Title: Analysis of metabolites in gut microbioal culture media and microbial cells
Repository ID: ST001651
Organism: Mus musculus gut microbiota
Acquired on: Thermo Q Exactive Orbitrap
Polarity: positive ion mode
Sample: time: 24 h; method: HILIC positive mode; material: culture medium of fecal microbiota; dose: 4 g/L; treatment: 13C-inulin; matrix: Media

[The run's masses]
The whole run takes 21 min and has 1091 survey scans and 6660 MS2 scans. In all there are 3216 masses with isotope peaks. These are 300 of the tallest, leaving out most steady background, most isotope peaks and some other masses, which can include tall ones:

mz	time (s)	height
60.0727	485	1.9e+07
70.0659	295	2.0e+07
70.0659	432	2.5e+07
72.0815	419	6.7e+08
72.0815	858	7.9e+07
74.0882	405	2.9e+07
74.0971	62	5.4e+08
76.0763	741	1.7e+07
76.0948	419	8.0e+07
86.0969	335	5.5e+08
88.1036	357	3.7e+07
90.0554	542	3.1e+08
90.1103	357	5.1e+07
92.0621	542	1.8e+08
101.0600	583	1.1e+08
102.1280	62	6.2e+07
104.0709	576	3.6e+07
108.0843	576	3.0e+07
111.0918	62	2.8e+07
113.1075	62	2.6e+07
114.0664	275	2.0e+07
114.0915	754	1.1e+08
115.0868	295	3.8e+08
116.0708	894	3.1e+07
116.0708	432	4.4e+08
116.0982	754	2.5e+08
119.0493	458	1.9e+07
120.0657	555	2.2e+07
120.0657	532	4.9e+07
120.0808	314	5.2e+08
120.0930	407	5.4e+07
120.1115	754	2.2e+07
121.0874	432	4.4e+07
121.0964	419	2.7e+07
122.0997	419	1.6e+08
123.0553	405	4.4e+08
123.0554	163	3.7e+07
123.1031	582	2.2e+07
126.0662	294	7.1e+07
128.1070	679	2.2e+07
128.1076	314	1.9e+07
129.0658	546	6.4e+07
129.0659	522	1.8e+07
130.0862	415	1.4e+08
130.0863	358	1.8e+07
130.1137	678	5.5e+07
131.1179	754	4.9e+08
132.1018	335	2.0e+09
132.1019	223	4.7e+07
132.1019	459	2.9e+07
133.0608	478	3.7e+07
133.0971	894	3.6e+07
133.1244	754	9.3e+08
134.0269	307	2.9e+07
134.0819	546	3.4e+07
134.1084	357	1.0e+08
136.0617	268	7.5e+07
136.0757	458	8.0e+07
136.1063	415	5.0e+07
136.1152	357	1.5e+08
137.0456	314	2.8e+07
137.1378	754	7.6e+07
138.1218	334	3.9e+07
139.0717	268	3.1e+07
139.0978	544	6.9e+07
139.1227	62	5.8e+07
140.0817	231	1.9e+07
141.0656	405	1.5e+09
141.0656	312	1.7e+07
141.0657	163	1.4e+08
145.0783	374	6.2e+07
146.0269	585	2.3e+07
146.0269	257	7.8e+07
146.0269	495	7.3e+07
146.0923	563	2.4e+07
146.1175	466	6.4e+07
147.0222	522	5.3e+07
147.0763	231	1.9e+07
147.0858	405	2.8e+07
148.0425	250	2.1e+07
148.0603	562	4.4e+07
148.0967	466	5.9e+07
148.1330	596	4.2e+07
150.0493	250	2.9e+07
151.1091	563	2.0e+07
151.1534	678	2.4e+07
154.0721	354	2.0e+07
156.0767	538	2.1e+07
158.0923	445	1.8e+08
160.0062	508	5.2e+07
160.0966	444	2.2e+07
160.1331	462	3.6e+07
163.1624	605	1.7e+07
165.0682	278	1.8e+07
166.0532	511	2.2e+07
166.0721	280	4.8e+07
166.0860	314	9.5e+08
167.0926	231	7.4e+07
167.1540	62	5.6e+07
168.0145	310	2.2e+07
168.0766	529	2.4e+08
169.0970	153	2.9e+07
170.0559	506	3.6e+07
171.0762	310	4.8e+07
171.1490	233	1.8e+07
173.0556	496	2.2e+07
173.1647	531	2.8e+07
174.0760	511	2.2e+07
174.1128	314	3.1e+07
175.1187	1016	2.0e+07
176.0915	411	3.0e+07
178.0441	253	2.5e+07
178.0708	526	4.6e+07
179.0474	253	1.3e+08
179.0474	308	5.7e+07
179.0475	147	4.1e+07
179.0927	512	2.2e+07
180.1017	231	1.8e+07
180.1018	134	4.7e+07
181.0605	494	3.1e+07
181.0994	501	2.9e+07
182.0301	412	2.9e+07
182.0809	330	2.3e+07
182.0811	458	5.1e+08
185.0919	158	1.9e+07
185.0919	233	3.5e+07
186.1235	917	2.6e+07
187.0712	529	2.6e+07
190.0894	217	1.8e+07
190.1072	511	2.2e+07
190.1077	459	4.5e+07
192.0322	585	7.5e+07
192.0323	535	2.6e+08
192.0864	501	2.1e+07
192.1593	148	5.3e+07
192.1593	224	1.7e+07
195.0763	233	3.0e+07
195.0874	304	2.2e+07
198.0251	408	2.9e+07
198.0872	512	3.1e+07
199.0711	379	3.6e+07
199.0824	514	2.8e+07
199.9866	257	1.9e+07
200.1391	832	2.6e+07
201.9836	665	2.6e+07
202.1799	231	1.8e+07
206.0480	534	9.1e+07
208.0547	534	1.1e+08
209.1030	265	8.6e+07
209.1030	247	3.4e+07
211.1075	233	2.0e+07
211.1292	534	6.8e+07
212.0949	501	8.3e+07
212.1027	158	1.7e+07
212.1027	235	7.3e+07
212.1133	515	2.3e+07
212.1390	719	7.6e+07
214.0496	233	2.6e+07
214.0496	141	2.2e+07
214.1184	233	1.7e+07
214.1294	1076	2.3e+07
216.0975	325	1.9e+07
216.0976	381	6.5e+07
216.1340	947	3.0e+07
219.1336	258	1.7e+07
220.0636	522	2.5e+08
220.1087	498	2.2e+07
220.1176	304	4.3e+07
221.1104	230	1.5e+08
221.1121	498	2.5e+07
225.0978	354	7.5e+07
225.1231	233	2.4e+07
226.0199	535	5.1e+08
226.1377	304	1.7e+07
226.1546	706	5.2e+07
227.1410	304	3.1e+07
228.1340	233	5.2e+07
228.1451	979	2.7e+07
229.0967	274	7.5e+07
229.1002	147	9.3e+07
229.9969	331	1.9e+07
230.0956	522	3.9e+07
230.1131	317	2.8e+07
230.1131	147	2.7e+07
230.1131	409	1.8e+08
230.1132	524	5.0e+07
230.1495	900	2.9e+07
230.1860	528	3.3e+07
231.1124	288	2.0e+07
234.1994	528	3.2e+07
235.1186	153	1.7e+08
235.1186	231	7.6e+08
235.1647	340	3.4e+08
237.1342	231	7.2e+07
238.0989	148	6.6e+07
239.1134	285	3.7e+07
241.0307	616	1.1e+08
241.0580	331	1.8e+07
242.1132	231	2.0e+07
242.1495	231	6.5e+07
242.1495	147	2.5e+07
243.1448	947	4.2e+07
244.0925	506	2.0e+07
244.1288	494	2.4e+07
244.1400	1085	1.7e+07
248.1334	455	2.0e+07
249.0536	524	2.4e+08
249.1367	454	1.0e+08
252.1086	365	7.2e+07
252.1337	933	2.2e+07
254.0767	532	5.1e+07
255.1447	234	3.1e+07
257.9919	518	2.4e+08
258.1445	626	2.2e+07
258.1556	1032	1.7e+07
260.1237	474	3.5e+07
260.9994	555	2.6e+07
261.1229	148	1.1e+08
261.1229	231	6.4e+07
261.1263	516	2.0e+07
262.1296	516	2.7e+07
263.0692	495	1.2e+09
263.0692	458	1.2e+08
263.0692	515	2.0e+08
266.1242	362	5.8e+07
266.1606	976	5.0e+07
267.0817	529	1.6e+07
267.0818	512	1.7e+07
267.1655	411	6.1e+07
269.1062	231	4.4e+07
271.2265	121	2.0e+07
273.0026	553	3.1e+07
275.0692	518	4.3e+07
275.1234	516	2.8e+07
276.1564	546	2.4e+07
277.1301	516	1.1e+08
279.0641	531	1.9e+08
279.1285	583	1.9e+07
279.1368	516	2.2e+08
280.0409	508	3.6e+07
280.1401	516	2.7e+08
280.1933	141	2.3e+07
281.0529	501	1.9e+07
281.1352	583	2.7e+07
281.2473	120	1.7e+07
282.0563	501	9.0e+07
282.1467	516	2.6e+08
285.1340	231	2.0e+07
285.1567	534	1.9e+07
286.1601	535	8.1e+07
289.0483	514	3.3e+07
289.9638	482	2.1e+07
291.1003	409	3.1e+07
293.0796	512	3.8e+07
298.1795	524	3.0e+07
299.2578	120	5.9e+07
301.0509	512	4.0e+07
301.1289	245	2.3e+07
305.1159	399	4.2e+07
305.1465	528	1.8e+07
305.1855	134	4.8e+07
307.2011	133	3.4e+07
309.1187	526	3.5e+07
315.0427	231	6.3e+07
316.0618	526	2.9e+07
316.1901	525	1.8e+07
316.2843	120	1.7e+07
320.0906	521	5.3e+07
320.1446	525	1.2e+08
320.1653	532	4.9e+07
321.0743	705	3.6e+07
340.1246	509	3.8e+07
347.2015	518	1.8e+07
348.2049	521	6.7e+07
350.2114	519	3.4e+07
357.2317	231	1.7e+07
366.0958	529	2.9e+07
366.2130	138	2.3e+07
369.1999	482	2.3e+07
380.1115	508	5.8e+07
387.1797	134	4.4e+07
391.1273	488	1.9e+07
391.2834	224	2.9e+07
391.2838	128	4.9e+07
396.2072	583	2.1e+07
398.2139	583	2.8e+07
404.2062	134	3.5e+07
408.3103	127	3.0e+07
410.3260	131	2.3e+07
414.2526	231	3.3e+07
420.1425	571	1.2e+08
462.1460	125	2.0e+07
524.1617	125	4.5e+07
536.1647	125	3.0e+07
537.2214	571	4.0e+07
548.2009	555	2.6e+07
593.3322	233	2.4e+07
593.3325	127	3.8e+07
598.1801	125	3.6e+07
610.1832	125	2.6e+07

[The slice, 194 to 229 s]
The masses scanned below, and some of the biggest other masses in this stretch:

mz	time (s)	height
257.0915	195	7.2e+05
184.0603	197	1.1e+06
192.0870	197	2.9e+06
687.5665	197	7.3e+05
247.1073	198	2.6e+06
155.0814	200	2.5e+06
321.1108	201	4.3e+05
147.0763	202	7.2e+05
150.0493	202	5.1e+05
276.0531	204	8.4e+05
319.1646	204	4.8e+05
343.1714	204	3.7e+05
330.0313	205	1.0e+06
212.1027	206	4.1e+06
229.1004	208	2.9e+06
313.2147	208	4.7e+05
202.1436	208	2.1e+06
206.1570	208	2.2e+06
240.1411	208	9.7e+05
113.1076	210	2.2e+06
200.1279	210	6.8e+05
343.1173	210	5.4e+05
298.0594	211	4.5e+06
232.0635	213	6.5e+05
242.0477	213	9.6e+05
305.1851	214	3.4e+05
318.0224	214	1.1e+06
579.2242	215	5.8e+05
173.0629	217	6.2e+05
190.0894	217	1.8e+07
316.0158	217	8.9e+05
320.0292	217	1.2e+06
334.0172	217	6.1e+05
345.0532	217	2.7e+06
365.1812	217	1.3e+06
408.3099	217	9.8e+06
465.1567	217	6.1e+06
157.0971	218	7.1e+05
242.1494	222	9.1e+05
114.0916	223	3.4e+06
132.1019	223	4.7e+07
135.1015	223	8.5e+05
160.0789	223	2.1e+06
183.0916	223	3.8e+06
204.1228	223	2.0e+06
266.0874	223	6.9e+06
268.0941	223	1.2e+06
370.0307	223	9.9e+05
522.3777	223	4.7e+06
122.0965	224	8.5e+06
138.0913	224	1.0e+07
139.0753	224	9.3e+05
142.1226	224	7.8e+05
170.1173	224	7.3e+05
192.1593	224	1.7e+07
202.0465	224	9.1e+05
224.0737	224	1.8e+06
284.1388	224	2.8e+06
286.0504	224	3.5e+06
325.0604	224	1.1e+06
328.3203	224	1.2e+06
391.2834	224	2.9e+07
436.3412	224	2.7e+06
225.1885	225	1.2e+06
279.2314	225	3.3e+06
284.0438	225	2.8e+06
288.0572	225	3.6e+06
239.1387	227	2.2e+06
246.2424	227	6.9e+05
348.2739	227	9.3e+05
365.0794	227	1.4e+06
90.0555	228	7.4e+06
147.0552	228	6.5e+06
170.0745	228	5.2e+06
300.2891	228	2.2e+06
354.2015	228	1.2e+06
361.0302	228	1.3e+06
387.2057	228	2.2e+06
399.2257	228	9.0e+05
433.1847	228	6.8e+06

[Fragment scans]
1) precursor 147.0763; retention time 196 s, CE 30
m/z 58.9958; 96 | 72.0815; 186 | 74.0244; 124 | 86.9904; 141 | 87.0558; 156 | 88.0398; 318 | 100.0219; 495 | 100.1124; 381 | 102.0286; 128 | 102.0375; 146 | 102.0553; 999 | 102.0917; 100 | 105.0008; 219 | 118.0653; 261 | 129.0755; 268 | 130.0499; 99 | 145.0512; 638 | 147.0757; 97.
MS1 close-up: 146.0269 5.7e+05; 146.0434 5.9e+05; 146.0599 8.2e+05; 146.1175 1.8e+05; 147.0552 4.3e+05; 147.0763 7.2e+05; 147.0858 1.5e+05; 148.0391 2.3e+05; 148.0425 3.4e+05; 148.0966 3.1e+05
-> Likely formula C5H10N2O3 ([M+H]+, ion C5H11N2O3+). The spectrum may be mixed.

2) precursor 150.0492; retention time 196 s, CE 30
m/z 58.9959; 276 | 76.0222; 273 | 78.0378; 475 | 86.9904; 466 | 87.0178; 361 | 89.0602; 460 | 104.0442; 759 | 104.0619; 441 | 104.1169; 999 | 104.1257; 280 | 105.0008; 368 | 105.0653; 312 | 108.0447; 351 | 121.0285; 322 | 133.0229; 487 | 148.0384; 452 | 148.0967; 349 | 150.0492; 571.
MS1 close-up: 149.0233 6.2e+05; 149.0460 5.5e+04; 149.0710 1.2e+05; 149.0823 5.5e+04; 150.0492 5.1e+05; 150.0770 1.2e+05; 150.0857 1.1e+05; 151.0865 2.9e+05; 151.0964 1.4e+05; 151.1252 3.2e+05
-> Mass differences fit NH3 to 133.0229, CH2O2 to 104.0442. Formula: undetermined. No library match.

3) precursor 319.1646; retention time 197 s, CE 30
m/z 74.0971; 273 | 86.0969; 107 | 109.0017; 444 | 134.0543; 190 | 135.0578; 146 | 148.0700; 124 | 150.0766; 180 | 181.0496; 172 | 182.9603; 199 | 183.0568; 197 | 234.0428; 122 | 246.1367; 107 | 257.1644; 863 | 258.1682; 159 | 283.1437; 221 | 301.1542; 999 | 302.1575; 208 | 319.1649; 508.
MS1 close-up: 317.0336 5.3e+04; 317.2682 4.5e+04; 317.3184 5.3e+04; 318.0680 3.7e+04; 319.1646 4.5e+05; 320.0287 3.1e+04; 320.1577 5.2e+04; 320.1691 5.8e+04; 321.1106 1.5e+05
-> Tentative composition C17H23N2O4+. This spectrum alone may not be enough to confirm it. (p = 0.82).
Assigned peaks: 319.1649: C17H23N2O4+ precursor | 301.1542: C17H21N2O3+ (H2O lost) | 283.1437: C17H19N2O2+ (2 H2O lost) | 257.1644: C16H21N2O+ (CH2O3 lost) | 246.1367: C14H18N2O2+• | 181.0496: C9H9O4+ | 150.0766: C5H12NO4+ | 86.0969: C5H12N+ | 74.0971: C4H12N+

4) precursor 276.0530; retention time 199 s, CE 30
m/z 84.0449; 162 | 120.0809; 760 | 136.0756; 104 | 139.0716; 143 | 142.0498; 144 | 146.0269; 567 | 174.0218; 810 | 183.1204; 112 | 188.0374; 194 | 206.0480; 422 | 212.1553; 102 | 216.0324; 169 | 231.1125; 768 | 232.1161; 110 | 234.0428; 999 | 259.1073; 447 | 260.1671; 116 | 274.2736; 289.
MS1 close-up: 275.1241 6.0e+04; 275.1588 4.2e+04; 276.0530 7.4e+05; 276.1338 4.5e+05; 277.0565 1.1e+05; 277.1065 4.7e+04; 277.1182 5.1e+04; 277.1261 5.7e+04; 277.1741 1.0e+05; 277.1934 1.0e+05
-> Mass differences fit C2H2O to 234.0428, C2H4O2 to 216.0324. Fragments with one fitting formula: 142.0498 C6H8NO3+, 136.0756 C8H10NO+, 120.0809 C8H10N+, 84.0449 C4H6NO+. Commonly read as 120.0809 (phenylalanine immonium), 84.0449 (glutamate or glutamine fragment), though other structures fit. Formula: undetermined. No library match.

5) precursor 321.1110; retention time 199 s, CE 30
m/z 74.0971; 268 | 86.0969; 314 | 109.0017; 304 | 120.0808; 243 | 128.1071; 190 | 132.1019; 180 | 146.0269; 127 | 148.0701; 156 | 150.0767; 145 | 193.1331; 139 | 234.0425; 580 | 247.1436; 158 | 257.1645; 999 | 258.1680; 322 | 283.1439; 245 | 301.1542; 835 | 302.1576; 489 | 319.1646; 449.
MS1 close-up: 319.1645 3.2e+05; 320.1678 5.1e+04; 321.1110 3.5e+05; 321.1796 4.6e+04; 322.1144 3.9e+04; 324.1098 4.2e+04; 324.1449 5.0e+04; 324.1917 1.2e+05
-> Fragments with one fitting formula: 132.1019 C6H14NO2+, 128.1071 C7H14NO+, 120.0808 C8H10N+, 86.0969 C5H12N+, 74.0971 C4H12N+. Commonly read as 120.0808 (phenylalanine immonium), 86.0969 (leucine or isoleucine immonium), though other structures fit. Formula: undetermined. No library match.

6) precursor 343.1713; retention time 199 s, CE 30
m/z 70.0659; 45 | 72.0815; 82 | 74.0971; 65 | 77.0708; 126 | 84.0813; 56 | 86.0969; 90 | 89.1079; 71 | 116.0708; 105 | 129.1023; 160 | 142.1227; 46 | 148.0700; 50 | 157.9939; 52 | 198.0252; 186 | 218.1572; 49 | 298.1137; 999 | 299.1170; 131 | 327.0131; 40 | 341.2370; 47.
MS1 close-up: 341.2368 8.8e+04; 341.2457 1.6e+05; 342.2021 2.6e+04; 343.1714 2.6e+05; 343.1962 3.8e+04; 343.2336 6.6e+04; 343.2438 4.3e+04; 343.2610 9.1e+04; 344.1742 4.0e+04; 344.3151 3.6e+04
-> Mass differences fit C2H7N to 298.1137. Fragments with one fitting formula: 129.1023 C6H13N2O+, 116.0708 C5H10NO2+, 89.1079 C4H13N2+, 86.0969 C5H12N+, 84.0813 C5H10N+, 77.0708 C2H9N2O+, 74.0971 C4H12N+, 72.0815 C4H10N+. Ranked ion formulas (unconfirmed): C13H31N2O4S2+ 0.16. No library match.

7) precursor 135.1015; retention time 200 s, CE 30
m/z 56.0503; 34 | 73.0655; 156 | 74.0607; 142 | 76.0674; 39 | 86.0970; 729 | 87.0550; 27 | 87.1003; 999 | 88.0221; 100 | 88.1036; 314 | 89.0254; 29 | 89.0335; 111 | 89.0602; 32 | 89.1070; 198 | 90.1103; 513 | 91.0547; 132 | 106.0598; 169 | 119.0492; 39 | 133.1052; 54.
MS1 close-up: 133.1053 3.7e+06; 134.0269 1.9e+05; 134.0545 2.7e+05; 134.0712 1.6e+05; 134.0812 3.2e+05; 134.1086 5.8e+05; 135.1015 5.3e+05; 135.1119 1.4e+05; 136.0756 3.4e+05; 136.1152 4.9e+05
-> Fragments with one fitting formula: 89.1070 C4H13N2+, 86.0970 C5H12N+, 74.0607 C3H8NO+, 73.0655 C4H9O+. Commonly read as 86.0970 (leucine or isoleucine immonium), though other structures fit. Formula: undetermined. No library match.

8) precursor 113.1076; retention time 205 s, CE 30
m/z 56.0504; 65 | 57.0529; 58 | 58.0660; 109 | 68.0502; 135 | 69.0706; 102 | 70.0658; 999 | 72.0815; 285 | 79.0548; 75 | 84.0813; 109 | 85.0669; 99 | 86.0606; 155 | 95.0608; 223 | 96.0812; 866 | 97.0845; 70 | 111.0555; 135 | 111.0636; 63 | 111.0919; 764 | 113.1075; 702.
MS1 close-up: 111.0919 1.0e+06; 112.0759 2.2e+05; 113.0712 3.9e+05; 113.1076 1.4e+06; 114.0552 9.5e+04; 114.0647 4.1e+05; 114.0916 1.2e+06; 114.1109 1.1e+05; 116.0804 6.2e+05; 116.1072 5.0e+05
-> Likely formula C6H12N2 ([M+H]+, ion C6H13N2+). (p = 0.87).
Assigned peaks: 113.1075: C6H13N2+ precursor | 96.0812: C6H10N+ (NH3 lost) | 84.0813: C5H10N+ (CH3N lost) | 72.0815: C4H10N+ (C2H3N lost) | 70.0658: C4H8N+ (C2H5N lost) | 69.0706: C5H9+ (CH4N2 lost) | 68.0502: C4H6N+ (C2H7N lost) | 58.0660: C3H8N+ (C3H5N lost) | 56.0504: C3H6N+ (C3H7N lost)

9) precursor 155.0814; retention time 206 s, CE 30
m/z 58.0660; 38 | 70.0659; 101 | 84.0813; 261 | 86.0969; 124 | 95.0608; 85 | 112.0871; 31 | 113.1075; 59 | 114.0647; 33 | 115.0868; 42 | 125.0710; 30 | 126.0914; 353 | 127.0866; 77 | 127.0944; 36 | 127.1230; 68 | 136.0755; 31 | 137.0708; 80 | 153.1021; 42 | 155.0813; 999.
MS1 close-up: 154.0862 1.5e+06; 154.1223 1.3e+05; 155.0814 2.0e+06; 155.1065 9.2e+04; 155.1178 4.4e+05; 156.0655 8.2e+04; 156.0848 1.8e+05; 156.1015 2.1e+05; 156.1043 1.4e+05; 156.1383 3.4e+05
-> Likely formula C7H10N2O2 ([M+H]+, ion C7H11N2O2+). (p = 0.77).
Assigned peaks: 155.0813: C7H11N2O2+ precursor | 137.0708: C7H9N2O+ (H2O lost) | 127.0866: C6H11N2O+ (CO lost) | 125.0710: C6H9N2O+ (CH2O lost) | 95.0608: C5H7N2+ (C2H4O2 lost) | 84.0813: C5H10N+ (C2HNO2 lost) | 70.0659: C4H8N+ (C3H3NO2 lost) | 58.0660: C3H8N+ (C4H3NO2 lost)

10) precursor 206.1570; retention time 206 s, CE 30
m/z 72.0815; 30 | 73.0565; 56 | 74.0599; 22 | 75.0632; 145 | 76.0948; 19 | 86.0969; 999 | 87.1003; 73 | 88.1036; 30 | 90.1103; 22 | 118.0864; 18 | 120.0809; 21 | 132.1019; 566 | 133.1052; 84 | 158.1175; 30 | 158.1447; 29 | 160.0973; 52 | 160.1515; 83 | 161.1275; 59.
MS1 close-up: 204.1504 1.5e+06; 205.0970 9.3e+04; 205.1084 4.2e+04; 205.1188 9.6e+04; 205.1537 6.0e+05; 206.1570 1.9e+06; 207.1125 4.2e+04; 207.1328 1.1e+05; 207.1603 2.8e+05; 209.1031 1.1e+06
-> Fragments with one fitting formula: 86.0969 C5H12N+. Commonly read as 86.0969 (leucine or isoleucine immonium), though other structures fit. Formula: undetermined. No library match.

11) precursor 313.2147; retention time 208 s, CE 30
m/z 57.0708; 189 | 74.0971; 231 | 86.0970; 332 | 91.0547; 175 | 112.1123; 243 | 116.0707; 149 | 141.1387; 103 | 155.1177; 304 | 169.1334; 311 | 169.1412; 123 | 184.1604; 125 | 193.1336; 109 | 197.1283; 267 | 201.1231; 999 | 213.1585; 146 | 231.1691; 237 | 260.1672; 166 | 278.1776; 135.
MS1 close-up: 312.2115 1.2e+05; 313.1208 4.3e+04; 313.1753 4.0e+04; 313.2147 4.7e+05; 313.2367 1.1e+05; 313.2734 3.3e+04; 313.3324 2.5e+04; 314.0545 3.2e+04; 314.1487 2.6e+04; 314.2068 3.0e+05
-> Mass differences fit H2O + NH3 to 278.1776. Fragments with one fitting formula: 141.1387 C8H17N2+, 112.1123 C7H14N+, 91.0547 C7H7+, 86.0970 C5H12N+, 74.0971 C4H12N+. Commonly read as 91.0547 (benzyl or tropylium), 86.0970 (leucine or isoleucine immonium), though other structures fit. Formula: undetermined. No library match.

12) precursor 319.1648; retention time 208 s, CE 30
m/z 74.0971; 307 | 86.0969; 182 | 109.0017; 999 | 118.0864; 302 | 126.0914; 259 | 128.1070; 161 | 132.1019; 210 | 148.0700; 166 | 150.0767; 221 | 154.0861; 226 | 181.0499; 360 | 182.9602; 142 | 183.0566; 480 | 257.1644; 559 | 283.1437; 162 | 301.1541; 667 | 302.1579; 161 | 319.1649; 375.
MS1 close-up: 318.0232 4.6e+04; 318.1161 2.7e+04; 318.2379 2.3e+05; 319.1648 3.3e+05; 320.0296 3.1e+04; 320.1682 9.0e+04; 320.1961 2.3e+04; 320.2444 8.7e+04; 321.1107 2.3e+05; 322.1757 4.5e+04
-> Tentative composition C17H23N2O4+. This spectrum alone may not be enough to confirm it. (p = 0.82).
Assigned peaks: 319.1649: C17H23N2O4+ precursor | 301.1541: C17H21N2O3+ (H2O lost) | 283.1437: C17H19N2O2+ (2 H2O lost) | 257.1644: C16H21N2O+ (CH2O3 lost) | 181.0499: C9H9O4+ | 154.0861: C8H12NO2+ | 150.0767: C5H12NO4+ | 132.1019: C6H14NO2+ | 128.1070: C7H14NO+ | 126.0914: C7H12NO+ | 118.0864: C5H12NO2+ | 86.0969: C5H12N+ | 74.0971: C4H12N+

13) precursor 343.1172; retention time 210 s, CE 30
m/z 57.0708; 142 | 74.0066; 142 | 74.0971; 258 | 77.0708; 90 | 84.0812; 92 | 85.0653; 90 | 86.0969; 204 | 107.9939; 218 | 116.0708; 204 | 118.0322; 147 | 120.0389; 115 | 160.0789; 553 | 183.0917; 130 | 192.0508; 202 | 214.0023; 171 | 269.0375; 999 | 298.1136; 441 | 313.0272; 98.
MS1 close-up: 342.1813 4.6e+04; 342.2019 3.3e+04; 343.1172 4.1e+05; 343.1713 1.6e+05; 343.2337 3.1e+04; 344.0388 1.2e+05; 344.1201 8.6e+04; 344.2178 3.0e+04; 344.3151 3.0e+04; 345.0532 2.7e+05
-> Fragments with one fitting formula: 116.0708 C5H10NO2+, 86.0969 C5H12N+, 85.0653 C5H9O+, 84.0812 C5H10N+, 77.0708 C2H9N2O+, 74.0971 C4H12N+. Commonly read as 86.0969 (leucine or isoleucine immonium), though other structures fit. Formula: undetermined. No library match.

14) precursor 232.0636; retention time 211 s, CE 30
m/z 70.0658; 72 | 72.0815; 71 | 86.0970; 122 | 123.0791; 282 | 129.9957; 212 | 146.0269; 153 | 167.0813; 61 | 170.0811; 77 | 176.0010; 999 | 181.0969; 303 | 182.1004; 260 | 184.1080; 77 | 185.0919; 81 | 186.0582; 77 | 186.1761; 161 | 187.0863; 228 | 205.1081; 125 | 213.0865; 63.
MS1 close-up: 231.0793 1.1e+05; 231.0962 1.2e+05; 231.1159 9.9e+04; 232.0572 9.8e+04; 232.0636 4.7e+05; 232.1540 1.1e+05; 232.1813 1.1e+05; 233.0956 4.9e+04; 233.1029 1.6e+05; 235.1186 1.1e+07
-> Mass differences fit C4H8 to 176.0010. Fragments with one fitting formula: 86.0970 C5H12N+, 72.0815 C4H10N+, 70.0658 C4H8N+. Formula: undetermined. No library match.

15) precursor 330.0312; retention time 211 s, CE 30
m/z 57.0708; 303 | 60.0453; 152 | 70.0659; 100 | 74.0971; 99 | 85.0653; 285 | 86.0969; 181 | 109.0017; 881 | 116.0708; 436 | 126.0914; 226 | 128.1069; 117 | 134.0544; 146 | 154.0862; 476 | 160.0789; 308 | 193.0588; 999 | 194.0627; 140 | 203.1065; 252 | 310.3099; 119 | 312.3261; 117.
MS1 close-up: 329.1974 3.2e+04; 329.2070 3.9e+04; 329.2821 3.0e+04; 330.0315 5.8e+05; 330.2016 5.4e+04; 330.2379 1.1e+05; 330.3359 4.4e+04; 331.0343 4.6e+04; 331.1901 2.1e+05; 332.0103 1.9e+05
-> Fragments with one fitting formula: 128.1069 C7H14NO+, 126.0914 C7H12NO+, 116.0708 C5H10NO2+, 86.0969 C5H12N+, 85.0653 C5H9O+, 74.0971 C4H12N+. Commonly read as 86.0969 (leucine or isoleucine immonium), though other structures fit. Formula: undetermined. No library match.

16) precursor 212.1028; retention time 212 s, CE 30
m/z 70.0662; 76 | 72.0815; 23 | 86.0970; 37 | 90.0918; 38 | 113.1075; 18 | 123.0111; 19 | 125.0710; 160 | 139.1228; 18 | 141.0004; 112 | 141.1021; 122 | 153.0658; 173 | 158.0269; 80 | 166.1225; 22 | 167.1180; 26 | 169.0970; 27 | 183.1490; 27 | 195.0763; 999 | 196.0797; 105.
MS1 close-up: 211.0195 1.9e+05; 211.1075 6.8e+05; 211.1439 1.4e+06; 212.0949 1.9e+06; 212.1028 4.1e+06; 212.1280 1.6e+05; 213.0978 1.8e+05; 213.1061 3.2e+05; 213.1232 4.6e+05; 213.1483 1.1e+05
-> Mass differences fit NH3 to 195.0763. Ranked ion formulas (unconfirmed): C9H14N3O3+ 0.92. If right, neutral C9H13N3O3, [M+H]+. Under C9H14N3O3+: fragment formulas: 195.0763 C9H11N2O3+, 153.0658 C7H9N2O2+, 141.1021 C7H13N2O+, 125.0710 C6H9N2O+. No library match.

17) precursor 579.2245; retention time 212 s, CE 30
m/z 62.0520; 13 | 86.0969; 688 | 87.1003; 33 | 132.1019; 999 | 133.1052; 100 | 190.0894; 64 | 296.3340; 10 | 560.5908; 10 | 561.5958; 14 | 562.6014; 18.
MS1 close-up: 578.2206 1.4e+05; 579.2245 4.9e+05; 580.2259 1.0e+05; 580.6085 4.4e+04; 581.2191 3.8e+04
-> Fragments with one fitting formula: 132.1019 C6H14NO2+, 86.0969 C5H12N+. Commonly read as 86.0969 (leucine or isoleucine immonium), though other structures fit. Formula: undetermined. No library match.

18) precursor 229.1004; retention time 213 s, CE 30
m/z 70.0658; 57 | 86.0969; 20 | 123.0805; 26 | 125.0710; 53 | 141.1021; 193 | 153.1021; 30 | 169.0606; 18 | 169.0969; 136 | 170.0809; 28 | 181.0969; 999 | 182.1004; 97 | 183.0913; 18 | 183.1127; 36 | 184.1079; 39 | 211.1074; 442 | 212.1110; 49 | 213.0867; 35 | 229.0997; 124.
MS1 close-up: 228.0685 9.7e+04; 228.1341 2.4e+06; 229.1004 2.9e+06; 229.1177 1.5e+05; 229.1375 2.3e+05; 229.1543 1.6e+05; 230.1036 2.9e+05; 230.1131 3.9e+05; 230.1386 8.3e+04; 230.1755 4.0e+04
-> Likely formula C10H16N2O2S ([M+H]+, ion C10H17N2O2S+). (p = 0.98).
Ranked candidates for C10H16N2O2S [M+H]+: cyclo(methionylpropyl), CSCCC1NC(=O)C2CCCN2C1=O (31%) | something else (69%)
Assigned peaks: 229.0997: C10H17N2O2S+ precursor | 181.0969: C9H13N2O2+ (CH4S lost) | 169.0969: C8H13N2O2+ (C2H4S lost) | 141.1021: C7H13N2O+ (C3H4OS lost) | 125.0710: C6H9N2O+ | 70.0658: C4H8N+

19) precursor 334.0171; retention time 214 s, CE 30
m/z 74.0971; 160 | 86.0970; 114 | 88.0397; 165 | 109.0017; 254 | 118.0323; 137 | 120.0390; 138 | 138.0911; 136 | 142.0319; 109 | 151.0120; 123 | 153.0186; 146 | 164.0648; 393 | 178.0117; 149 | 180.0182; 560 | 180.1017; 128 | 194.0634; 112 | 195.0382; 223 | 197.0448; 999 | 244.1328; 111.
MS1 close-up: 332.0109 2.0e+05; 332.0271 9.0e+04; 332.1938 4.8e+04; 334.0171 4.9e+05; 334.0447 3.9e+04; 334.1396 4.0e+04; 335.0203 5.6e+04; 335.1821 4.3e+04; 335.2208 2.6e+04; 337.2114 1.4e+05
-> Fragments with one fitting formula: 88.0397 C3H6NO2+, 86.0970 C5H12N+, 74.0971 C4H12N+. Formula: undetermined. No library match.

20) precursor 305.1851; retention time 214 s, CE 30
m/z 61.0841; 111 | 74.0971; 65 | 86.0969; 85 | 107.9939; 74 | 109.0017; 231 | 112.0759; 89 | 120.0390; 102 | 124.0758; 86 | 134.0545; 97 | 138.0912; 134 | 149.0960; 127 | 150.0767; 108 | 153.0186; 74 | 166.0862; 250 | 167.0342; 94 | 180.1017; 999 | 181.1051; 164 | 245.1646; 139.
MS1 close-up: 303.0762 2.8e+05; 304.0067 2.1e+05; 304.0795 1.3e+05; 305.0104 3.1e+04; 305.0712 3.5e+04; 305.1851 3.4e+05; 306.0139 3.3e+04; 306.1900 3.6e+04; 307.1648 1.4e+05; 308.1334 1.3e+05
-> Mass differences fit C2H4O2 to 245.1646. Fragments with one fitting formula: 149.0960 C10H13O+, 138.0912 C8H12NO+, 124.0758 C7H10NO+, 112.0759 C6H10NO+, 86.0969 C5H12N+, 74.0971 C4H12N+. Ranked ion formulas (unconfirmed): C17H25N2O3+ 0.39. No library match.

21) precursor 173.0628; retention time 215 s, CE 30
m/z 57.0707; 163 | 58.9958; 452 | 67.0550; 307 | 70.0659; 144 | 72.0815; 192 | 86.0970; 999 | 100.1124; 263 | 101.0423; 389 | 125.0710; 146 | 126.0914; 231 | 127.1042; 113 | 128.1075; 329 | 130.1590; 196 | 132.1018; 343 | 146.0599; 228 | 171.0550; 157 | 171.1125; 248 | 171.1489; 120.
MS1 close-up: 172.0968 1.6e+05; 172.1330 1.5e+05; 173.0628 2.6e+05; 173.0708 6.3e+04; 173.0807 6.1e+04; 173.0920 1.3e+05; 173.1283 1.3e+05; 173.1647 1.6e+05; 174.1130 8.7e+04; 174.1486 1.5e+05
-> Fragments with one fitting formula: 125.0710 C6H9N2O+. Formula: undetermined. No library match. The spectrum may be mixed.

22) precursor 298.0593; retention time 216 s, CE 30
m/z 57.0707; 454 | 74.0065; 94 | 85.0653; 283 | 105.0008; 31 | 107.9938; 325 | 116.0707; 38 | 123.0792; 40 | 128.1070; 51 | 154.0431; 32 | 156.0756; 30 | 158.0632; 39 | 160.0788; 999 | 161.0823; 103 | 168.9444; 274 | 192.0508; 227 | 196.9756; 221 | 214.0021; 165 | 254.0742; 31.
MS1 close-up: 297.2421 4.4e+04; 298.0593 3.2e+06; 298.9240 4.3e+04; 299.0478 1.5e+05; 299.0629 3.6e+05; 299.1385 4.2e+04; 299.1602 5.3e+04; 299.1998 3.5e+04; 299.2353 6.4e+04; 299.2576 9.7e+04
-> Fragments with one fitting formula: 128.1070 C7H14NO+, 85.0653 C5H9O+. Formula: undetermined. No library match.

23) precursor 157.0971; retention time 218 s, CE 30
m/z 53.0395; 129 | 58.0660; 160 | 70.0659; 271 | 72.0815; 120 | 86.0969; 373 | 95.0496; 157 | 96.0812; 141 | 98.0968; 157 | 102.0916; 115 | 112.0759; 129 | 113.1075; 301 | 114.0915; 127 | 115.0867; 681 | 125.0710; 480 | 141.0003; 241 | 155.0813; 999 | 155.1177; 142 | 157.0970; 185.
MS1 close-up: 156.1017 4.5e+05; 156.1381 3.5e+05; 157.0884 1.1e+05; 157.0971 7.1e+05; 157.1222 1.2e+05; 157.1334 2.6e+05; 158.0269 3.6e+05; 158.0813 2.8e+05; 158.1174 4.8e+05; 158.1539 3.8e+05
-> Likely formula C7H12N2O2 ([M+H]+, ion C7H13N2O2+). (p = 0.78) The spectrum may be mixed.
Assigned peaks: 157.0970: C7H13N2O2+ precursor | 125.0710: C6H9N2O+ (CH4O lost) | 115.0867: C5H11N2O+ (C2H2O lost) | 114.0915: C6H12NO+ (HNCO lost) | 113.1075: C6H13N2+ (CO2 lost) | 112.0759: C6H10NO+ (CH3NO lost) | 102.0916: C5H12NO+ (C2HNO lost) | 98.0968: C6H12N+ (CHNO2 lost) | 96.0812: C6H10N+ (CH3NO2 lost) | 95.0496: C6H7O+ (CH6N2O lost) | 86.0969: C5H12N+ (C2HNO2 lost) | 72.0815: C4H10N+ (C3H3NO2 lost) | 70.0659: C4H8N+ (C3H5NO2 lost) | 58.0660: C3H8N+ (C4H5NO2 lost) | 53.0395: C4H5+

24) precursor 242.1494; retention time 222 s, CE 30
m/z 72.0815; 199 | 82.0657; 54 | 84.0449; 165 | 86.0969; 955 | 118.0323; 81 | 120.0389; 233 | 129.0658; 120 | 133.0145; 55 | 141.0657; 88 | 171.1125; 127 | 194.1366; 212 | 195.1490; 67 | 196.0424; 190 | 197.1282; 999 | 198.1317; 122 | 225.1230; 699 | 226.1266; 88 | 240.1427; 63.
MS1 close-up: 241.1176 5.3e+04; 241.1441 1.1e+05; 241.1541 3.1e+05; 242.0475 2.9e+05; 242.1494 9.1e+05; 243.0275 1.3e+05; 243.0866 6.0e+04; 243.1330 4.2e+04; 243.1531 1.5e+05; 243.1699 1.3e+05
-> Likely formula C11H19N3O3 ([M+H]+, ion C11H20N3O3+). (p = 0.86). Class: Carboxylic acids and derivatives.
Ranked candidates for C11H19N3O3 [M+H]+: CC(C)CC1NC(=O)C(CCC(N)=O)NC1=O (26%) | something else (74%)
Assigned peaks: 225.1230: C11H17N2O3+ (NH3 lost) | 197.1282: C10H17N2O2+ (CH3NO lost) | 171.1125: C8H15N2O2+ (C3H5NO lost) | 141.0657: C6H9N2O2+ | 129.0658: C5H9N2O2+ | 86.0969: C5H12N+ | 84.0449: C4H6NO+ | 82.0657: C5H8N+ | 72.0815: C4H10N+

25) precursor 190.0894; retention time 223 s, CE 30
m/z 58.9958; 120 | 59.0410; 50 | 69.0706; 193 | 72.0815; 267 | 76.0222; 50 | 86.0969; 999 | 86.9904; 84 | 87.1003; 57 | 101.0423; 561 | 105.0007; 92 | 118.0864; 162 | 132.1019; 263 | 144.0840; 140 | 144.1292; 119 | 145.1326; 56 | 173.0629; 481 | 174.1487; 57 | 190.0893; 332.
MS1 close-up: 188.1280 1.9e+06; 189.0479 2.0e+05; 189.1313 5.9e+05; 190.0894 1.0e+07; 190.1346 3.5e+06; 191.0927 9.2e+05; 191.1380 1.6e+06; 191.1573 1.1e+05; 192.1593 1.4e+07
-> Likely formula C8H15NO2S ([M+H]+, ion C8H16NO2S+). (p = 0.89).
Ranked candidates for C8H15NO2S [M+H]+: 2-(2-methylpropyl)-1,3-thiazolidine-4-carboxylic acid, CC(C)CC1NC(C(=O)O)CS1 (25%) | 2-butyl-1,3-thiazolidine-4-carboxylic acid, CCCCC1NC(C(=O)O)CS1 (8%) | something else (67%)
Assigned peaks: 190.0893: C8H16NO2S+ precursor | 173.0629: C8H13O2S+ (NH3 lost) | 144.0840: C7H14NS+ (CH2O2 lost) | 132.1019: C6H14NO2+ (C2H2S lost) | 118.0864: C5H12NO2+ (C3H4S lost) | 105.0007: C3H5O2S+ (C5H11N lost) | 101.0423: C5H9S+ (C3H7NO2 lost) | 86.9904: C3H3OS+ | 86.0969: C5H12N+ | 76.0222: C2H6NS+ | 72.0815: C4H10N+ | 69.0706: C5H9+ | 58.9958: C2H3S+

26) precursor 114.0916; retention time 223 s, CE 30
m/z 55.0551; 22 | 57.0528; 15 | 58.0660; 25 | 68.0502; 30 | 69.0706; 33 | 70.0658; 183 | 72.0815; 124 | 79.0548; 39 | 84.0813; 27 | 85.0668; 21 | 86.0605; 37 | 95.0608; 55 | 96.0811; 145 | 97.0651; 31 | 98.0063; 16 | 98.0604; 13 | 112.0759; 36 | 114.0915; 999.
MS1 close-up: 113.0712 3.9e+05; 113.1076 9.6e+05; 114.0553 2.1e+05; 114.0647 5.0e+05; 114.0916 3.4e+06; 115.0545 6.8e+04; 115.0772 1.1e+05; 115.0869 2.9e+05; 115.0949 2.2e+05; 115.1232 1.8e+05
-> The ion is C6H12NO+. (p = 1.00).
Assigned peaks: 114.0915: C6H12NO+ precursor | 98.0604: C5H8NO+ (CH4 lost) | 97.0651: C6H9O+ (NH3 lost) | 96.0811: C6H10N+ (H2O lost) | 86.0605: C4H8NO+ (C2H4 lost) | 84.0813: C5H10N+ (CH2O lost) | 79.0548: C6H7+ (H2O + NH3 lost) | 72.0815: C4H10N+ (C2H2O lost) | 70.0658: C4H8N+ (C2H4O lost) | 69.0706: C5H9+ (CH3NO lost) | 68.0502: C4H6N+ (C2H6O lost) | 58.0660: C3H8N+ (C3H4O lost) | 55.0551: C4H7+ (C2H5NO lost)

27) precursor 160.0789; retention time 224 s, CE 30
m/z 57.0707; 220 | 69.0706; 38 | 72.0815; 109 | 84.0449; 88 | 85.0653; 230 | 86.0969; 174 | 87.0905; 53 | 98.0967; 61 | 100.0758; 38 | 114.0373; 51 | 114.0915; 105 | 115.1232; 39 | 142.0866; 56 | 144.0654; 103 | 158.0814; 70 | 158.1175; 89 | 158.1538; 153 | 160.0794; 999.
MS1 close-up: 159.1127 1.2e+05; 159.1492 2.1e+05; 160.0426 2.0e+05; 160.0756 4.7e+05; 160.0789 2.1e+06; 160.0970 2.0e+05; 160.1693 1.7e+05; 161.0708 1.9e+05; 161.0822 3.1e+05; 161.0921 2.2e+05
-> Mass differences fit C2H6O to 114.0373. Fragments with one fitting formula: 114.0915 C6H12NO+, 100.0758 C5H10NO+, 98.0967 C6H12N+, 86.0969 C5H12N+, 85.0653 C5H9O+, 84.0449 C4H6NO+, 72.0815 C4H10N+. Commonly read as 86.0969 (leucine or isoleucine immonium), 84.0449 (glutamate or glutamine fragment), though other structures fit. Formula: undetermined. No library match.

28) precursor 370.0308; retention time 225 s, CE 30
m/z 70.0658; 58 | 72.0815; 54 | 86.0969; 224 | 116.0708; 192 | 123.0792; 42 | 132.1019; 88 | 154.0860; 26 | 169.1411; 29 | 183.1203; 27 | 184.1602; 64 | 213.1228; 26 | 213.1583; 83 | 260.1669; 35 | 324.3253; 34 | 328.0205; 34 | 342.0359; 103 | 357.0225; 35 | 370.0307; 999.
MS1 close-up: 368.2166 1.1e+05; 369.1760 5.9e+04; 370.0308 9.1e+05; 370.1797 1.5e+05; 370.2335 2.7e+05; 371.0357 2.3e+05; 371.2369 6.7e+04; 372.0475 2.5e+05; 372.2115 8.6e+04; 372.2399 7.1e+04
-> Mass differences fit CO to 342.0359, C2H2O to 328.0205. Fragments with one fitting formula: 132.1019 C6H14NO2+, 116.0708 C5H10NO2+, 86.0969 C5H12N+, 72.0815 C4H10N+, 70.0658 C4H8N+. Commonly read as 86.0969 (leucine or isoleucine immonium), 70.0658 (proline immonium), though other structures fit. Formula: undetermined. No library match.

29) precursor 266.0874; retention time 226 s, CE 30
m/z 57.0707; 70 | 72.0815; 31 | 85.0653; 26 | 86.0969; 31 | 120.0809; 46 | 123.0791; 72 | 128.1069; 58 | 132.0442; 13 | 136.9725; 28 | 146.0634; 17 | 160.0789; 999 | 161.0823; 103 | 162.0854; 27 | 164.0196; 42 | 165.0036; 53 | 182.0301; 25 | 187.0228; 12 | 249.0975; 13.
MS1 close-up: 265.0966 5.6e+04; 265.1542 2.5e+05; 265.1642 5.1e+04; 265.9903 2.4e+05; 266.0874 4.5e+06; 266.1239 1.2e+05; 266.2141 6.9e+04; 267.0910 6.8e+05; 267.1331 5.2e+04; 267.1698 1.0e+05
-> Ranked ion formulas (unconfirmed): C10H20NO3S2+ 0.68. If right, neutral C10H19NO3S2, [M+H]+. Under C10H20NO3S2+: peaks explained: 165.0036 C5H9O2S2+, 164.0196 C5H10NOS2+, 160.0789 C7H14NOS+, 128.1069 C7H14NO+, 120.0809 C8H10N+, 57.0707 C4H9+. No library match.

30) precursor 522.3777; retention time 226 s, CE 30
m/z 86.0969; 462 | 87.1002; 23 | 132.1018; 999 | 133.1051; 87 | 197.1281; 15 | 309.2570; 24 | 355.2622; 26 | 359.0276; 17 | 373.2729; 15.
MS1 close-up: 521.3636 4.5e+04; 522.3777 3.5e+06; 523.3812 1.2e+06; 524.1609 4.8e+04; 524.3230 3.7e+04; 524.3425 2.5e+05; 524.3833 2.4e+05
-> Tentative composition C30H52NO6+. (p = 0.84).
Ranked candidates for C30H51NO6 [M+H]+: CCC(C)C(NC1CCC2(C)C(C1)CC(O)C1C2CC(O)C2(C)C(C(C)CCC(=O)O)CCC12)C(=O)O (10%) | CC(C)CC(NC1CCC2(C)C(C1)CC(O)C1C2CC(O)C2(C)C(C(C)CCC(=O)O)CCC12)C(=O)O (4%) | CC(C)CC(NC(=O)CCC(C)C1CCC2C3C(O)C(O)C4CC(O)CCC4(C)C3CCC12C)C(=O)O (in silico) (3%) | something else (83%)
Assigned peaks: 132.1018: C6H14NO2+ | 86.0969: C5H12N+

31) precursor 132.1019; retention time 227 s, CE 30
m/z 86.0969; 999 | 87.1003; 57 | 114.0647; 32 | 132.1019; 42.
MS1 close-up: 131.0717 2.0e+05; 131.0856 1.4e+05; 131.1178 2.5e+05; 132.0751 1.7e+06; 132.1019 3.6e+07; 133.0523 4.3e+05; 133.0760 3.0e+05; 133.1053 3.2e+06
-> Likely formula C6H13NO2 ([M+H]+, ion C6H14NO2+). (p = 0.99).
Ranked candidates for C6H13NO2 [M+H]+: Leucine, CC(C)CC(N)C(=O)O (19%) | Isoleucine, CCC(C)C(N)C(=O)O (9%) | something else (72%)
Assigned peaks: 132.1019: C6H14NO2+ precursor | 86.0969: C5H12N+ (CH2O2 lost)

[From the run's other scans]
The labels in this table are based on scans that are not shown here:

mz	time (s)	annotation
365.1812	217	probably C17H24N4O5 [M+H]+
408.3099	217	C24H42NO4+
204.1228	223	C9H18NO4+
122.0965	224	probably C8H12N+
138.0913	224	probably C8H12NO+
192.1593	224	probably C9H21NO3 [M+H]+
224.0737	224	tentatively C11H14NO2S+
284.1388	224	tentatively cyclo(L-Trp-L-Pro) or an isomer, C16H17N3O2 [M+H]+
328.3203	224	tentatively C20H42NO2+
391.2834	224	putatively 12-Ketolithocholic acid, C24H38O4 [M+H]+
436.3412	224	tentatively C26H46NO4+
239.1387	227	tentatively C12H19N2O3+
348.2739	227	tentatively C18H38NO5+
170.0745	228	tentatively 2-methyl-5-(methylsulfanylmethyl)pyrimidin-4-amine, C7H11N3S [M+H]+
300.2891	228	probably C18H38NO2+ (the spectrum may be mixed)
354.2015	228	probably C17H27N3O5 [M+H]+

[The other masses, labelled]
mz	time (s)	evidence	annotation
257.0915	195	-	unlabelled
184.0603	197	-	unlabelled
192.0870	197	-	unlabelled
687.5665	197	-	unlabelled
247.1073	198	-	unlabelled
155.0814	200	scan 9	probably C7H10N2O2 [M+H]+
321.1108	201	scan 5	unlabelled
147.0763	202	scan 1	probably C5H10N2O3 [M+H]+ (the spectrum may be mixed)
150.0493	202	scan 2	unlabelled
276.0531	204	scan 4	unlabelled
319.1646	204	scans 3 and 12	tentatively C17H23N2O4+
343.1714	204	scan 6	unlabelled
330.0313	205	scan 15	unlabelled
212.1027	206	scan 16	unlabelled
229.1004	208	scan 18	probably C10H16N2O2S [M+H]+
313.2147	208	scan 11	unlabelled
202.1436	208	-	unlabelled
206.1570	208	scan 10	unlabelled
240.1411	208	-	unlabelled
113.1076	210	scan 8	probably C6H12N2 [M+H]+
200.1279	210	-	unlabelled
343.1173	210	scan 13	unlabelled
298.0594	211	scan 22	unlabelled
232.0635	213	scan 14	unlabelled
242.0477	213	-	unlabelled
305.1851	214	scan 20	unlabelled
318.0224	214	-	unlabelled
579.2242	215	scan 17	unlabelled
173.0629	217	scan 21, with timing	probably [M+H-NH3]+ of the molecule that gives 190.0894 (C8H15NO2S)
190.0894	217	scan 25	probably C8H15NO2S [M+H]+
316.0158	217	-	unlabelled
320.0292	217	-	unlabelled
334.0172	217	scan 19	unlabelled
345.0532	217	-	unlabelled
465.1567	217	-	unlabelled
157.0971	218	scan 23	probably C7H12N2O2 [M+H]+ (the spectrum may be mixed)
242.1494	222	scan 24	probably C11H19N3O3 [M+H]+
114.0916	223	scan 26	C6H12NO+
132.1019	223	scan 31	probably C6H13NO2 [M+H]+
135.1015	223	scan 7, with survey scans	probably an isotope peak of 132.1019
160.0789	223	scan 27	unlabelled
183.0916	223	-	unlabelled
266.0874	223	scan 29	unlabelled
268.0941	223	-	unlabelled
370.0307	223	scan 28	unlabelled
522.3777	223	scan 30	tentatively C30H52NO6+
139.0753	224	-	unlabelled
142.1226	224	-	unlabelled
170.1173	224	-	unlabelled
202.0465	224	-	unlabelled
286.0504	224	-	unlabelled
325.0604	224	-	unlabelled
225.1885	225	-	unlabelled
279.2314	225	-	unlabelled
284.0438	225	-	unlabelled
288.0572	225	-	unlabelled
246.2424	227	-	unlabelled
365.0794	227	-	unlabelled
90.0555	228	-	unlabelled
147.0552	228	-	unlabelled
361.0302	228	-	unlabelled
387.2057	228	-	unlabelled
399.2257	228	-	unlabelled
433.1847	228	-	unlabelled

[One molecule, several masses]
- At 217 s, 2 masses probably come from one molecule, C8H15NO2S: 190.0894 [M+H]+ and 173.0629 [M+H-NH3]+.